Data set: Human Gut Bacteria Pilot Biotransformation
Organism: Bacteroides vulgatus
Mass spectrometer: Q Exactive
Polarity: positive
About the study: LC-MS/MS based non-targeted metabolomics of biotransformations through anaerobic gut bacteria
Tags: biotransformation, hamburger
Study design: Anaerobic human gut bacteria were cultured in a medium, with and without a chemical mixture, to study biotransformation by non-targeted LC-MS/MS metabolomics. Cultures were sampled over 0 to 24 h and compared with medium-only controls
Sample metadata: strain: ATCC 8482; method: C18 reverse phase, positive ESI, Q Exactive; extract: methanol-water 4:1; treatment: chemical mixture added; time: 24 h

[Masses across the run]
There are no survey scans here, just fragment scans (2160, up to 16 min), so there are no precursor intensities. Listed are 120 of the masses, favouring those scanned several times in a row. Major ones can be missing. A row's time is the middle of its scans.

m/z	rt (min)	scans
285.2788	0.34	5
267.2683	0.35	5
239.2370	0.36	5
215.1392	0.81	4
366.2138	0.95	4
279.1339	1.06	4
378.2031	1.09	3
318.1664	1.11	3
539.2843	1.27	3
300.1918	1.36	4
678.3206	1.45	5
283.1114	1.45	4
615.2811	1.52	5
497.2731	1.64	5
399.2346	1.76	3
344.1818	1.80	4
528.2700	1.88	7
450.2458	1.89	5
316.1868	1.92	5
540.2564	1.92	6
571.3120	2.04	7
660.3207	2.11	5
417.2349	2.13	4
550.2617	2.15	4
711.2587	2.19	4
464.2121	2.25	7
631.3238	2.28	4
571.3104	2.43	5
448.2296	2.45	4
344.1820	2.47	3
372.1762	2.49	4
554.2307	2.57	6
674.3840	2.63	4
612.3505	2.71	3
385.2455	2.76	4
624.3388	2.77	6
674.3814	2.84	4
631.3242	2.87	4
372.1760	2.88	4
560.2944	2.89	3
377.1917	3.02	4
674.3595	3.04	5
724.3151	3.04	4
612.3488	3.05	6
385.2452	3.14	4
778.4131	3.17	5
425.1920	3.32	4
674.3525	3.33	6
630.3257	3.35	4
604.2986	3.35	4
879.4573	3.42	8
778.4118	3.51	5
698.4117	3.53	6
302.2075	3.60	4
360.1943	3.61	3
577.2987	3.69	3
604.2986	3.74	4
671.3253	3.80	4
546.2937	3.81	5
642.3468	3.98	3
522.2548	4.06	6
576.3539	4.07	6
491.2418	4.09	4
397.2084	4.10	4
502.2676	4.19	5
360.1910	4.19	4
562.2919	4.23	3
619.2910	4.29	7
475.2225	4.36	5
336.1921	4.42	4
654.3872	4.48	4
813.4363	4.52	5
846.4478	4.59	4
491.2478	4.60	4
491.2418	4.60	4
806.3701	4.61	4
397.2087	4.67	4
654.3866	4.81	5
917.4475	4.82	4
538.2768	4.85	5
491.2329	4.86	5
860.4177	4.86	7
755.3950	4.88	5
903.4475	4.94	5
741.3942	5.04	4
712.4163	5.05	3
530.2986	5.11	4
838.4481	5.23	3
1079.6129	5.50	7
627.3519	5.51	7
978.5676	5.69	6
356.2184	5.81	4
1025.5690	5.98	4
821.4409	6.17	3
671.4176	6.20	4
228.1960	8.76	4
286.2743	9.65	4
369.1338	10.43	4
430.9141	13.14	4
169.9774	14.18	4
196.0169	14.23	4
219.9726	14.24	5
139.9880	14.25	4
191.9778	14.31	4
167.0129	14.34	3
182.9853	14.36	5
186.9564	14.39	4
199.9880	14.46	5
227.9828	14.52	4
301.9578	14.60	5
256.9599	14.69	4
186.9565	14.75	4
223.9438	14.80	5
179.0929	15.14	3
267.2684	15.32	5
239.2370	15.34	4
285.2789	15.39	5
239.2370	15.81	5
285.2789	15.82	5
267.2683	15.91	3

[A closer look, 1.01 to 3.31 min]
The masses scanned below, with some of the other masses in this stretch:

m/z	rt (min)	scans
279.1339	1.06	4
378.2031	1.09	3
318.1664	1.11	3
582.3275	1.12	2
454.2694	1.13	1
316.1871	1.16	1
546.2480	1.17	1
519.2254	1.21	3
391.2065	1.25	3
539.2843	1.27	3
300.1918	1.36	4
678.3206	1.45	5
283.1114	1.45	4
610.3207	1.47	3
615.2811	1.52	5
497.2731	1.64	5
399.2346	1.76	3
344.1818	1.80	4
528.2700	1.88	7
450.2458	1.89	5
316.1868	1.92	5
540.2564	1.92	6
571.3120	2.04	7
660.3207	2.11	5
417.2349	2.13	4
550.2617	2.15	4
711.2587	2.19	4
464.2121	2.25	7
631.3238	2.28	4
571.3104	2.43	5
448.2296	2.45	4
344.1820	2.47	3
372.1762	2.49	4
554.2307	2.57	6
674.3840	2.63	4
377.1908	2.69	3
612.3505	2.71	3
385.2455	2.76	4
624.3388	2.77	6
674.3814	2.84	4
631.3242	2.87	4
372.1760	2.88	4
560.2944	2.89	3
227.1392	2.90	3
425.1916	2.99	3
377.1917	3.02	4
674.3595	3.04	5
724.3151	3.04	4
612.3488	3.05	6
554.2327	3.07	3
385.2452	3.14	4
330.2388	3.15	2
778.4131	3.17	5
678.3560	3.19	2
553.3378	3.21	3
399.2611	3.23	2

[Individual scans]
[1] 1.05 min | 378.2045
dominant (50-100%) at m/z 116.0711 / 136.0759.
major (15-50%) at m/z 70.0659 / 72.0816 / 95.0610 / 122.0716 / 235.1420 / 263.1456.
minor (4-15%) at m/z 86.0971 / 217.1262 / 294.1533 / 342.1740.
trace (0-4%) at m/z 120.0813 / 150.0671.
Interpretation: Likely formula C19H27N3O5 ([M+H]+, ion C19H28N3O5+). Estimated probability 0.89. Likely class: Carboxylic acids and derivatives. A better scan would help confirm this.
Assigned peaks:
  m/z 70.0659 C4H8N+
  m/z 72.0816 C4H10N+
  m/z 86.0971 C5H12N+
  m/z 95.0610 C5H7N2+
  m/z 116.0711 C5H10NO2+
  m/z 122.0716 C6H8N3+
  m/z 136.0759 C8H10NO+
Chance of each structure for C19H27N3O5 [M+H]+:
  Val-Tyr-Pro, CC(C)C(N)C(=O)NC(Cc1ccc(O)cc1)C(=O)N1CCCC1C(=O)O (0.22)
  Tyr-Val-Pro, CC(C)C(NC(=O)C(N)Cc1ccc(O)cc1)C(=O)N1CCCC1C(=O)O (0.16)
  other (0.62)

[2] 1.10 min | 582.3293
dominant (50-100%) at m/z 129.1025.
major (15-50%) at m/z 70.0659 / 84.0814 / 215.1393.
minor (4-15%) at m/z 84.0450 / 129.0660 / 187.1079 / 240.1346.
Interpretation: Fragments with one fitting formula: 129.1025 C6H13N2O+, 129.0660 C5H9N2O2+, 84.0814 C5H10N+. Commonly read as 84.0814 (lysine or pipecolate immonium), though other structures fit. No confident formula. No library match.

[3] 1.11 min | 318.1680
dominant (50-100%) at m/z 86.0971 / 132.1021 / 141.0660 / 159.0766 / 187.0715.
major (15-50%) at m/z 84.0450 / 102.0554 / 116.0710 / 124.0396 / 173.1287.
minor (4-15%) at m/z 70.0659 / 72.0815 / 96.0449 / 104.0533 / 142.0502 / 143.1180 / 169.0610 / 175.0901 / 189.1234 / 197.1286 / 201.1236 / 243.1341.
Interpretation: [M+H]+ of C13H23N3O6; a weak lead is Gly-Glu-Leu, CC(C)CC(NC(=O)C(CCC(=O)O)NC(=O)CN)C(=O)O or something close to it. Estimated probability 0.51.
Assigned peaks:
  m/z 70.0659 C4H8N+
  m/z 72.0815 C4H10N+
  m/z 84.0450 C4H6NO+
  m/z 86.0971 C5H12N+
  m/z 96.0449 C5H6NO+
  m/z 102.0554 C4H8NO2+
  m/z 116.0710 C5H10NO2+
  m/z 124.0396 C6H6NO2+
  m/z 132.1021 C6H14NO2+
  m/z 141.0660 C6H9N2O2+
  m/z 142.0502 C6H8NO3+
  m/z 143.1180 C7H15N2O+
  m/z 159.0766 C6H11N2O3+
  m/z 169.0610 C7H9N2O3+
  m/z 173.1287 C8H17N2O2+
  m/z 187.0715 C7H11N2O4+
  m/z 189.1234 C8H17N2O3+
  m/z 197.1286 C10H17N2O2+
  m/z 201.1236 C9H17N2O3+
  m/z 243.1341 C11H19N2O4+ (C2H5NO2 lost)
Chance of each structure for C13H23N3O6 [M+H]+:
  Gly-Glu-Leu, CC(C)CC(NC(=O)C(CCC(=O)O)NC(=O)CN)C(=O)O (0.33)
  Gly-Glu-Ile, CCC(C)C(NC(=O)C(CCC(=O)O)NC(=O)CN)C(=O)O (0.09)
  other (0.58)

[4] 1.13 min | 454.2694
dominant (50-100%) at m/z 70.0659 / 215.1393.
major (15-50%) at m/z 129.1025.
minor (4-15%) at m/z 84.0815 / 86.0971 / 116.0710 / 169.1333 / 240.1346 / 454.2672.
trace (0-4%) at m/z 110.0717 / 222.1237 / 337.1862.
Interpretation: Fragments with one fitting formula: 129.1025 C6H13N2O+, 84.0815 C5H10N+. No confident formula. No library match.

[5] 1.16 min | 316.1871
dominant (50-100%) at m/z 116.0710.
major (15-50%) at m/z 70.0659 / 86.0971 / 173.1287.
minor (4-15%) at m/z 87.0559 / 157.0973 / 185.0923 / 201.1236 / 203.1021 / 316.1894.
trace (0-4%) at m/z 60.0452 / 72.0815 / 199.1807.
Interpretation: Likely formula C14H25N3O5 ([M+H]+, ion C14H26N3O5+). Estimated probability 0.98. Likely class: Carboxylic acids and derivatives.
Assigned peaks:
  m/z 70.0659 C4H8N+
  m/z 86.0971 C5H12N+
  m/z 87.0559 C3H7N2O+
  m/z 116.0710 C5H10NO2+
  m/z 157.0973 C7H13N2O2+
  m/z 173.1287 C8H17N2O2+
  m/z 185.0923 C8H13N2O3+
  m/z 201.1236 C9H17N2O3+
  m/z 203.1021 C8H15N2O4+
  m/z 316.1894 C14H26N3O5+ precursor
Chance of each structure for C14H25N3O5 [M+H]+:
  Ser-Ile-Pro, CCC(C)C(NC(=O)C(N)CO)C(=O)N1CCCC1C(=O)O (0.17)
  Ser-Leu-Pro, CC(C)CC(NC(=O)C(N)CO)C(=O)N1CCCC1C(=O)O (0.05)
  Ile-Ser-Pro, CCC(C)C(N)C(=O)NC(CO)C(=O)N1CCCC1C(=O)O (0.05)
  other (0.73)

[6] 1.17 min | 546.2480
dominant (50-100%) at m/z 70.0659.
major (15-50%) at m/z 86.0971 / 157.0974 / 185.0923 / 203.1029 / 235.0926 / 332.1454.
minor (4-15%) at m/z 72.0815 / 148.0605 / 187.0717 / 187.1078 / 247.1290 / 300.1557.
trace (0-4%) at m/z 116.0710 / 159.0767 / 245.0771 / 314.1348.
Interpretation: Fragments with one fitting formula: 157.0974 C7H13N2O2+, 86.0971 C5H12N+. Commonly read as 86.0971 (leucine or isoleucine immonium), though other structures fit. No confident formula. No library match.

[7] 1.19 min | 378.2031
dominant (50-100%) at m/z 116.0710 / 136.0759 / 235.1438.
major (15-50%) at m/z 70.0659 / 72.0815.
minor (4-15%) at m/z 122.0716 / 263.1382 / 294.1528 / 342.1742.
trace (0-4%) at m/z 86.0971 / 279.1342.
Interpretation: Likely formula C19H27N3O5 ([M+H]+, ion C19H28N3O5+). Estimated probability 1.00. Likely class: Carboxylic acids and derivatives.
Assigned peaks:
  m/z 70.0659 C4H8N+
  m/z 72.0815 C4H10N+
  m/z 116.0710 C5H10NO2+
  m/z 122.0716 C6H8N3+
  m/z 136.0759 C8H10NO+
  m/z 235.1438 C13H19N2O2+
Chance of each structure for C19H27N3O5 [M+H]+:
  Val-Tyr-Pro, CC(C)C(N)C(=O)NC(Cc1ccc(O)cc1)C(=O)N1CCCC1C(=O)O (0.27)
  Tyr-Val-Pro, CC(C)C(NC(=O)C(N)Cc1ccc(O)cc1)C(=O)N1CCCC1C(=O)O (0.20)
  other (0.53)

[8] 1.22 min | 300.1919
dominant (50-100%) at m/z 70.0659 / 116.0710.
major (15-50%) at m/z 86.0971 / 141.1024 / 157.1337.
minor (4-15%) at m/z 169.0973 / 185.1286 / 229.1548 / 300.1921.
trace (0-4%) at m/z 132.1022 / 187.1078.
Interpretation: [M+H]+ of C14H25N3O4; a weak lead is Ala-Ile-Pro, CCC(C)C(NC(=O)C(C)N)C(=O)N1CCCC1C(=O)O or something close to it. Estimated probability 0.50.
Assigned peaks:
  m/z 70.0659 C4H8N+
  m/z 86.0971 C5H12N+
  m/z 116.0710 C5H10NO2+
  m/z 141.1024 C7H13N2O+
  m/z 157.1337 C8H17N2O+
  m/z 169.0973 C8H13N2O2+
  m/z 185.1286 C9H17N2O2+
  m/z 229.1548 C11H21N2O3+ (C3H5NO lost)
  m/z 300.1921 C14H26N3O4+ precursor

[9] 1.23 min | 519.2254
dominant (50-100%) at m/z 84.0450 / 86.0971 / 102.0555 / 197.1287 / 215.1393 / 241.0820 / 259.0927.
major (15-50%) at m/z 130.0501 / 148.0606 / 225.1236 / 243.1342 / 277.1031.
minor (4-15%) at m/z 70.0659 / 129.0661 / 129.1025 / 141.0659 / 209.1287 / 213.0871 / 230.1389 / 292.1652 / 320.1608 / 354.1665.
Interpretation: Fragments with one fitting formula: 148.0606 C5H10NO4+, 141.0659 C6H9N2O2+, 130.0501 C5H8NO3+, 129.1025 C6H13N2O+, 129.0661 C5H9N2O2+, 102.0555 C4H8NO2+, 86.0971 C5H12N+, 84.0450 C4H6NO+. Commonly read as 86.0971 (leucine or isoleucine immonium), 84.0450 (glutamate or glutamine fragment), though other structures fit. No confident formula. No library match.

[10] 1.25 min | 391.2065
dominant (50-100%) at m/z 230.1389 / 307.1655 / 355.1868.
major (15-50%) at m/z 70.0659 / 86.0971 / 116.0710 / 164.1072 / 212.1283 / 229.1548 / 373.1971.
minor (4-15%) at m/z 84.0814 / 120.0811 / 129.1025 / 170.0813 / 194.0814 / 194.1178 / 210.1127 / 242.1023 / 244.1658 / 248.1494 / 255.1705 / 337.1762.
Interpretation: Tentative composition C17H31N2O8+. A better scan would help confirm this. Estimated probability 0.68.
Assigned peaks:
  m/z 70.0659 C4H8N+
  m/z 84.0814 C5H10N+
  m/z 86.0971 C5H12N+
  m/z 116.0710 C5H10NO2+
  m/z 120.0811 C8H10N+
  m/z 129.1025 C6H13N2O+
  m/z 164.1072 C10H14NO+
  m/z 170.0813 C8H12NO3+
  m/z 194.0814 C10H12NO3+
  m/z 194.1178 C11H16NO2+
  m/z 210.1127 C11H16NO3+
  m/z 212.1283 C11H18NO3+
  m/z 229.1548 C11H21N2O3+
  m/z 230.1389 C11H20NO4+
  m/z 242.1023 C11H16NO5+
  m/z 248.1494 C11H22NO5+
  m/z 255.1705 C13H23N2O3+
  m/z 307.1655 C16H23N2O4+
  m/z 337.1762 C17H25N2O5+ (3 H2O lost)
  m/z 355.1868 C17H27N2O6+ (2 H2O lost)
  m/z 373.1971 C17H29N2O7+ (H2O lost)

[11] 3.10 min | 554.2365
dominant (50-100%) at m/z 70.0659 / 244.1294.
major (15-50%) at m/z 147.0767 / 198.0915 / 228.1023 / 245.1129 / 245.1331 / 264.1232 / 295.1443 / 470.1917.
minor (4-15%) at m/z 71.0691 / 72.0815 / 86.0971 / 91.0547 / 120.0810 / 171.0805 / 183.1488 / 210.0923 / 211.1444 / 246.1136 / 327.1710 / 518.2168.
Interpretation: Tentative composition C25H36N3O11+. A better scan would help confirm this. Estimated probability 0.50.
Assigned peaks:
  m/z 70.0659 C4H8N+
  m/z 72.0815 C4H10N+
  m/z 86.0971 C5H12N+
  m/z 91.0547 C7H7+
  m/z 120.0810 C8H10N+
  m/z 147.0767 C5H11N2O3+
  m/z 171.0805 C12H11O+
  m/z 183.1488 C10H19N2O+
  m/z 198.0915 C13H12NO+
  m/z 210.0923 C14H12NO+
  m/z 211.1444 C11H19N2O2+
  m/z 228.1023 C14H14NO2+
  m/z 244.1294 C10H18N3O4+
  m/z 245.1129 C10H17N2O5+
  m/z 264.1232 C14H18NO4+
  m/z 295.1443 C18H19N2O2+
  m/z 327.1710 C19H23N2O3+
  m/z 470.1917 C24H28N3O7+

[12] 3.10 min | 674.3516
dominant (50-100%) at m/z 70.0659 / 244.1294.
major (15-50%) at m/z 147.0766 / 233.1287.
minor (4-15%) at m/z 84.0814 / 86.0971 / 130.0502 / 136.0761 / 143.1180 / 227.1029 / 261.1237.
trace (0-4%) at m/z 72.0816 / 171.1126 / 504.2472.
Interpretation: [M+H]+ of C32H47N7O9; a weak lead is CC(N)C(=O)NC(C(=O)N1CCCC1C(=O)NC(Cc1ccc(O)cc1)C(=O)N1CCCC1C(=O)NC(CCC(N)=O)C(=O)O)C(C)C or something close to it. Estimated probability 0.56.
Assigned peaks:
  m/z 70.0659 C4H8N+
  m/z 84.0814 C5H10N+
  m/z 86.0971 C5H12N+
  m/z 130.0502 C5H8NO3+
  m/z 136.0761 C8H10NO+
  m/z 143.1180 C7H15N2O+
  m/z 147.0766 C5H11N2O3+
  m/z 227.1029 C10H15N2O4+
  m/z 233.1287 C13H17N2O2+
  m/z 244.1294 C10H18N3O4+
  m/z 261.1237 C14H17N2O3+

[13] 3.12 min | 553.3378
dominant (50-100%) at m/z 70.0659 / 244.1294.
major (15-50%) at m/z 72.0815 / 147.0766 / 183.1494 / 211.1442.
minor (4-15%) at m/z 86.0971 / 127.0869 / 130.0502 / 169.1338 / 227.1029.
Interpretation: [M+H]+ of C26H44N6O7; a weak lead is CC(C)CC(N)C(=O)N1CCCC1C(=O)NC(C(=O)N1CCCC1C(=O)NC(CCC(N)=O)C(=O)O)C(C)C or something close to it. Estimated probability 0.55.
Assigned peaks:
  m/z 70.0659 C4H8N+
  m/z 72.0815 C4H10N+
  m/z 86.0971 C5H12N+
  m/z 127.0869 C6H11N2O+
  m/z 130.0502 C5H8NO3+
  m/z 147.0766 C5H11N2O3+
  m/z 169.1338 C9H17N2O+
  m/z 183.1494 C10H19N2O+
  m/z 211.1442 C11H19N2O2+
  m/z 227.1029 C10H15N2O4+
  m/z 244.1294 C10H18N3O4+

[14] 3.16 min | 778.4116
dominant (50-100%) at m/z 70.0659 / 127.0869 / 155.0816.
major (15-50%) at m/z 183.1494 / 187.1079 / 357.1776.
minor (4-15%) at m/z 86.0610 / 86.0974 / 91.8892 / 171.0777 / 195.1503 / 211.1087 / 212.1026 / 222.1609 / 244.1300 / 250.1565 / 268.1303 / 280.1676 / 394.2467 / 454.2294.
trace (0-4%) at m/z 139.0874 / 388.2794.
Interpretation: Likely formula C35H55N9O11 ([M+H]+, ion C35H56N9O11+). Estimated probability 0.88.
Assigned peaks:
  m/z 70.0659 C4H8N+
  m/z 86.0610 C4H8NO+
  m/z 86.0974 C5H12N+
  m/z 127.0869 C6H11N2O+
  m/z 155.0816 C7H11N2O2+
  m/z 171.0777 C7H11N2O3+
  m/z 183.1494 C10H19N2O+
  m/z 187.1079 C8H15N2O3+
  m/z 195.1503 C11H19N2O+
  m/z 211.1087 C10H15N2O3+
  m/z 212.1026 C9H14N3O3+
  m/z 222.1609 C12H20N3O+
  m/z 244.1300 C10H18N3O4+
  m/z 250.1565 C13H20N3O2+
Chance of each structure for C35H55N9O11 [M+H]+:
  CC(C)CC(NC(=O)C1CCCN1C(=O)CN)C(=O)NCC(=O)N1CCCC1C(=O)N1CC(O)CC1C(=O)NCC(=O)N1CCCC1C(=O)NC(C)C(=O)O (in silico) (0.11)
  other (0.89)

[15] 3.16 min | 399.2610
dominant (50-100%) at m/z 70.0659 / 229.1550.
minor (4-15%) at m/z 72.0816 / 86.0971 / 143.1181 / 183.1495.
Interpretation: [M+H]+ of C19H34N4O5; a weak lead is CCC(C)C(NC(=O)C1CCCN1C(=O)C(NC(=O)C(C)N)C(C)C)C(=O)O or something close to it. Estimated probability 0.52.
Assigned peaks:
  m/z 70.0659 C4H8N+
  m/z 72.0816 C4H10N+
  m/z 86.0971 C5H12N+
  m/z 143.1181 C7H15N2O+
  m/z 183.1495 C10H19N2O+
  m/z 229.1550 C11H21N2O3+
Chance of each structure for C19H34N4O5 [M+H]+:
  CCC(C)C(NC(=O)C1CCCN1C(=O)C(NC(=O)C(C)N)C(C)C)C(=O)O (0.36)
  CC(C)CC(NC(=O)C1CCCN1C(=O)C(NC(=O)C(C)N)C(C)C)C(=O)O (in silico) (0.03)
  other (0.61)

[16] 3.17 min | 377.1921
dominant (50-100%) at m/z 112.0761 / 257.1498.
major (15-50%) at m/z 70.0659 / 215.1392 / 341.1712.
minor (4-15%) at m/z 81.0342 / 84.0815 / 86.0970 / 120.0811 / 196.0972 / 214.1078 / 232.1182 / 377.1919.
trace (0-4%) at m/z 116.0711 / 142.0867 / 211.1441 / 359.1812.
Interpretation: Tentative composition C16H29N2O8+. This spectrum alone may not be enough to confirm it. Estimated probability 0.52.
Assigned peaks:
  m/z 70.0659 C4H8N+
  m/z 81.0342 C5H5O+
  m/z 84.0815 C5H10N+
  m/z 86.0970 C5H12N+
  m/z 112.0761 C6H10NO+
  m/z 120.0811 C8H10N+
  m/z 196.0972 C10H14NO3+
  m/z 214.1078 C10H16NO4+
  m/z 215.1392 C10H19N2O3+
  m/z 232.1182 C10H18NO5+
  m/z 257.1498 C12H21N2O4+
  m/z 341.1712 C16H25N2O6+ (2 H2O lost)
  m/z 377.1919 C16H29N2O8+ precursor

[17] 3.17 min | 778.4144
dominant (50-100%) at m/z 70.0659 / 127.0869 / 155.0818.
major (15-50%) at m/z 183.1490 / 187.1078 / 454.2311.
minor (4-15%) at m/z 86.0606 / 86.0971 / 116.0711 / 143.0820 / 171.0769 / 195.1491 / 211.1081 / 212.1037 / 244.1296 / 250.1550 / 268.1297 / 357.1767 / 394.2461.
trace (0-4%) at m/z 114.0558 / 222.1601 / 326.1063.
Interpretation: Likely formula C35H55N9O11 ([M+H]+, ion C35H56N9O11+). Estimated probability 0.88.
Assigned peaks:
  m/z 70.0659 C4H8N+
  m/z 86.0606 C4H8NO+
  m/z 86.0971 C5H12N+
  m/z 116.0711 C5H10NO2+
  m/z 127.0869 C6H11N2O+
  m/z 143.0820 C6H11N2O2+
  m/z 155.0818 C7H11N2O2+
  m/z 171.0769 C7H11N2O3+
  m/z 183.1490 C10H19N2O+
  m/z 187.1078 C8H15N2O3+
  m/z 195.1491 C11H19N2O+
  m/z 211.1081 C10H15N2O3+
  m/z 212.1037 C9H14N3O3+
  m/z 244.1296 C10H18N3O4+
  m/z 250.1550 C13H20N3O2+
  m/z 268.1297 C12H18N3O4+
Chance of each structure for C35H55N9O11 [M+H]+:
  CC(C)CC(NC(=O)C1CCCN1C(=O)CN)C(=O)NCC(=O)N1CCCC1C(=O)N1CC(O)CC1C(=O)NCC(=O)N1CCCC1C(=O)NC(C)C(=O)O (in silico) (0.11)
  other (0.89)

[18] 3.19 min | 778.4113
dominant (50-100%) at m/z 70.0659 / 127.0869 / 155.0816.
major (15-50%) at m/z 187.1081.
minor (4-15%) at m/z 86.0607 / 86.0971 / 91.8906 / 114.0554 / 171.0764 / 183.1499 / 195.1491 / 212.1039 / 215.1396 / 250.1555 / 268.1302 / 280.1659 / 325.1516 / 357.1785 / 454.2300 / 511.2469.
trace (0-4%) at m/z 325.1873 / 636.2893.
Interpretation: Likely formula C35H55N9O11 ([M+H]+, ion C35H56N9O11+). Estimated probability 0.88.
Assigned peaks:
  m/z 70.0659 C4H8N+
  m/z 86.0607 C4H8NO+
  m/z 86.0971 C5H12N+
  m/z 114.0554 C5H8NO2+
  m/z 127.0869 C6H11N2O+
  m/z 155.0816 C7H11N2O2+
  m/z 171.0764 C7H11N2O3+
  m/z 183.1499 C10H19N2O+
  m/z 187.1081 C8H15N2O3+
  m/z 195.1491 C11H19N2O+
  m/z 212.1039 C9H14N3O3+
  m/z 215.1396 C10H19N2O3+
  m/z 250.1555 C13H20N3O2+
  m/z 280.1659 C14H22N3O3+
Chance of each structure for C35H55N9O11 [M+H]+:
  CC(C)CC(NC(=O)C1CCCN1C(=O)CN)C(=O)NCC(=O)N1CCCC1C(=O)N1CC(O)CC1C(=O)NCC(=O)N1CCCC1C(=O)NC(C)C(=O)O (in silico) (0.11)
  other (0.89)

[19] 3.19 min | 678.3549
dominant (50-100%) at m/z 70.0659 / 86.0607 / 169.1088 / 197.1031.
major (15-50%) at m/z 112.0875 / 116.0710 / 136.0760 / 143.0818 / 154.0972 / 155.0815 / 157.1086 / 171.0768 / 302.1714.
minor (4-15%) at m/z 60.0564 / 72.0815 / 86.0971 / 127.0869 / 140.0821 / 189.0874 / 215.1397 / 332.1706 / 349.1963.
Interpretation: Tentative composition C30H48N9O9+. Estimated probability 0.69.
Assigned peaks:
  m/z 70.0659 C4H8N+
  m/z 72.0815 C4H10N+
  m/z 86.0607 C4H8NO+
  m/z 86.0971 C5H12N+
  m/z 112.0875 C5H10N3+
  m/z 116.0710 C5H10NO2+
  m/z 127.0869 C6H11N2O+
  m/z 136.0760 C8H10NO+
  m/z 140.0821 C6H10N3O+
  m/z 143.0818 C6H11N2O2+
  m/z 154.0972 C7H12N3O+
  m/z 155.0815 C7H11N2O2+
  m/z 157.1086 C6H13N4O+
  m/z 169.1088 C7H13N4O+
  m/z 171.0768 C7H11N2O3+
  m/z 189.0874 C7H13N2O4+
  m/z 215.1397 C10H19N2O3+
  m/z 302.1714 C13H24N3O5+
  m/z 332.1706 C15H26NO7+
Chance of each structure for C30H47N9O9 [M+H]+:
  CC(C)CC(NC(=O)CNC(=O)C1CC(O)CN1C(=O)C(Cc1ccc(O)cc1)NC(=O)CNC(=O)C(N)CCCNC(=N)N)C(=O)O (in silico) (0.11)
  other (0.89)

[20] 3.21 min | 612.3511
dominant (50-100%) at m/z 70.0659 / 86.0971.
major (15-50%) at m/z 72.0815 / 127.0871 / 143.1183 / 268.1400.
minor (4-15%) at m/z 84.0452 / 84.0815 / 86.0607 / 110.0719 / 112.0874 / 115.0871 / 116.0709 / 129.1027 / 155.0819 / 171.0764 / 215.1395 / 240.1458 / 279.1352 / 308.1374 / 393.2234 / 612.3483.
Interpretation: Fragments with one fitting formula: 171.0764 C7H11N2O3+, 155.0819 C7H11N2O2+, 143.1183 C7H15N2O+, 129.1027 C6H13N2O+, 127.0871 C6H11N2O+, 116.0709 C5H10NO2+, 115.0871 C5H11N2O+, 112.0874 C5H10N3+, 110.0719 C5H8N3+, 86.0971 C5H12N+, 86.0607 C4H8NO+, 84.0815 C5H10N+. Commonly read as 86.0971 (leucine or isoleucine immonium), though other structures fit. No confident formula. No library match.

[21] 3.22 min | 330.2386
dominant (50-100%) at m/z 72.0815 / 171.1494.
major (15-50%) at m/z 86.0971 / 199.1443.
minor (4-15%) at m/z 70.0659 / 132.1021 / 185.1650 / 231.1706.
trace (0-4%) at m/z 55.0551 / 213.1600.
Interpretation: Likely formula C16H31N3O4 ([M+H]+, ion C16H32N3O4+). Estimated probability 0.99.
Assigned peaks:
  m/z 70.0659 C4H8N+
  m/z 72.0815 C4H10N+
  m/z 86.0971 C5H12N+
  m/z 132.1021 C6H14NO2+
  m/z 171.1494 C9H19N2O+
  m/z 185.1650 C10H21N2O+
  m/z 199.1443 C10H19N2O2+
  m/z 231.1706 C11H23N2O3+ (C5H9NO lost)
Chance of each structure for C16H31N3O4 [M+H]+:
  Val-Val-Leu, CC(C)CC(NC(=O)C(NC(=O)C(N)C(C)C)C(C)C)C(=O)O (0.29)
  Val-Val-Ile, CCC(C)C(NC(=O)C(NC(=O)C(N)C(C)C)C(C)C)C(=O)O (0.18)
  other (0.53)

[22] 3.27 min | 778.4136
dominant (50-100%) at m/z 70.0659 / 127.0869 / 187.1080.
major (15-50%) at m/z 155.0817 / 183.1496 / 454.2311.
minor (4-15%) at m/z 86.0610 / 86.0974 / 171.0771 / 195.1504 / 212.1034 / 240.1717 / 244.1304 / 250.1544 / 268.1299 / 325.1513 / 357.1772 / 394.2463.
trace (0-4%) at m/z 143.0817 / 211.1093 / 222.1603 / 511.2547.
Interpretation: Likely formula C35H55N9O11 ([M+H]+, ion C35H56N9O11+). Estimated probability 0.89.
Assigned peaks:
  m/z 70.0659 C4H8N+
  m/z 86.0610 C4H8NO+
  m/z 86.0974 C5H12N+
  m/z 127.0869 C6H11N2O+
  m/z 155.0817 C7H11N2O2+
  m/z 171.0771 C7H11N2O3+
  m/z 183.1496 C10H19N2O+
  m/z 187.1080 C8H15N2O3+
  m/z 195.1504 C11H19N2O+
  m/z 212.1034 C9H14N3O3+
  m/z 240.1717 C12H22N3O2+
  m/z 250.1544 C11H18N6O+•
  m/z 268.1299 C12H18N3O4+
  m/z 325.1513 C14H21N4O5+
Chance of each structure for C35H55N9O11 [M+H]+:
  CC(C)CC(NC(=O)C1CCCN1C(=O)CN)C(=O)NCC(=O)N1CCCC1C(=O)N1CC(O)CC1C(=O)NCC(=O)N1CCCC1C(=O)NC(C)C(=O)O (in silico) (0.11)
  other (0.89)

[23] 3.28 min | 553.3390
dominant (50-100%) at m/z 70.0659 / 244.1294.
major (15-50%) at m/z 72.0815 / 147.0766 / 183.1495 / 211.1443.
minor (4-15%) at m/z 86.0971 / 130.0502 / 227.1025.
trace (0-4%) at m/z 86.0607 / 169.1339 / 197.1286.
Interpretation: Fragments with one fitting formula: 147.0766 C5H11N2O3+, 130.0502 C5H8NO3+, 86.0971 C5H12N+. No confident formula. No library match.

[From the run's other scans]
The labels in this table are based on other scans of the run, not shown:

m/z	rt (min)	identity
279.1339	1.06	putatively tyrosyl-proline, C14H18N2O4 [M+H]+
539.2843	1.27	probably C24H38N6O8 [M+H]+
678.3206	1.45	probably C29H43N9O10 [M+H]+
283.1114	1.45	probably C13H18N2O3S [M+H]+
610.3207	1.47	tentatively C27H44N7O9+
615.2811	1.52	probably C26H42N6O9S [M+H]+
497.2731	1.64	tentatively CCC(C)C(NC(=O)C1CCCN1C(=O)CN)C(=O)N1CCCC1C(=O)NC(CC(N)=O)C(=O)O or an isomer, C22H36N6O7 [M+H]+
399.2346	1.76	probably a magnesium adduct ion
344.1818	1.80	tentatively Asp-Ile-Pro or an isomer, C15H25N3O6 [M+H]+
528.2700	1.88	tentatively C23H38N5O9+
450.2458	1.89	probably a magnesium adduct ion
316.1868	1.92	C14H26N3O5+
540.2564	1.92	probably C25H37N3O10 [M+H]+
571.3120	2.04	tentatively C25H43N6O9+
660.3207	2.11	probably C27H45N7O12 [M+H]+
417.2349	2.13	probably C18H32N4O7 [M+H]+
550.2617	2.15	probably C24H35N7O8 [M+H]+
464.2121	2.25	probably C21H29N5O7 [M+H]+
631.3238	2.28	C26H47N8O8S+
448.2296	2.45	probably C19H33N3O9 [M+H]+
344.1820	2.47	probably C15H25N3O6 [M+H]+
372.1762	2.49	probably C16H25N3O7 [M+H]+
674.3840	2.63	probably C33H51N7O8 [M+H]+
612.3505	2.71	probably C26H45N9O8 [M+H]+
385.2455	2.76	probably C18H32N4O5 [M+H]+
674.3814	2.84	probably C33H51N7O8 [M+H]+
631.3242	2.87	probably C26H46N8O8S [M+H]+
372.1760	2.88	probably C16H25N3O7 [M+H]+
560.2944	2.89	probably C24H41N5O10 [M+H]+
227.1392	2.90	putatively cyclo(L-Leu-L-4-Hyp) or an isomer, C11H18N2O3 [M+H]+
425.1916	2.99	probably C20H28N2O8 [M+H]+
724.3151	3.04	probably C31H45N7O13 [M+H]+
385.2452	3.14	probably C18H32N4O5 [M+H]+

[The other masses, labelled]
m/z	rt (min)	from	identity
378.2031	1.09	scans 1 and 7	probably C19H27N3O5 [M+H]+
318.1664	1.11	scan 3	tentatively Gly-Glu-Leu or an isomer, C13H23N3O6 [M+H]+
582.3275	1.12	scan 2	no label
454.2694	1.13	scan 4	no label
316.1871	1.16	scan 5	probably C14H25N3O5 [M+H]+
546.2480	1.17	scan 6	no label
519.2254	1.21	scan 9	no label
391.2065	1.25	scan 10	tentatively C17H31N2O8+
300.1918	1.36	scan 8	tentatively Ala-Ile-Pro or an isomer, C14H25N3O4 [M+H]+
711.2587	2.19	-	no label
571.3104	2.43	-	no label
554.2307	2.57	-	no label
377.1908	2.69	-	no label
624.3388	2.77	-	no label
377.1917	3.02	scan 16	tentatively C16H29N2O8+
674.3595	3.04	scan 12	tentatively CC(N)C(=O)NC(C(=O)N1CCCC1C(=O)NC(Cc1ccc(O)cc1)C(=O)N1CCCC1C(=O)NC(CCC(N)=O)C(=O)O)C(C)C or an isomer, C32H47N7O9 [M+H]+
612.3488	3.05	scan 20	no label
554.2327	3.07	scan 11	tentatively C25H36N3O11+
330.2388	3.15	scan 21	probably C16H31N3O4 [M+H]+
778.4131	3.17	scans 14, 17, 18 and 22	probably C35H55N9O11 [M+H]+
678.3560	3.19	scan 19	tentatively C30H48N9O9+
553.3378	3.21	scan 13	tentatively CC(C)CC(N)C(=O)N1CCCC1C(=O)NC(C(=O)N1CCCC1C(=O)NC(CCC(N)=O)C(=O)O)C(C)C or an isomer, C26H44N6O7 [M+H]+
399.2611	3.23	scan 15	tentatively CCC(C)C(NC(=O)C1CCCN1C(=O)C(NC(=O)C(C)N)C(C)C)C(=O)O or an isomer, C19H34N4O5 [M+H]+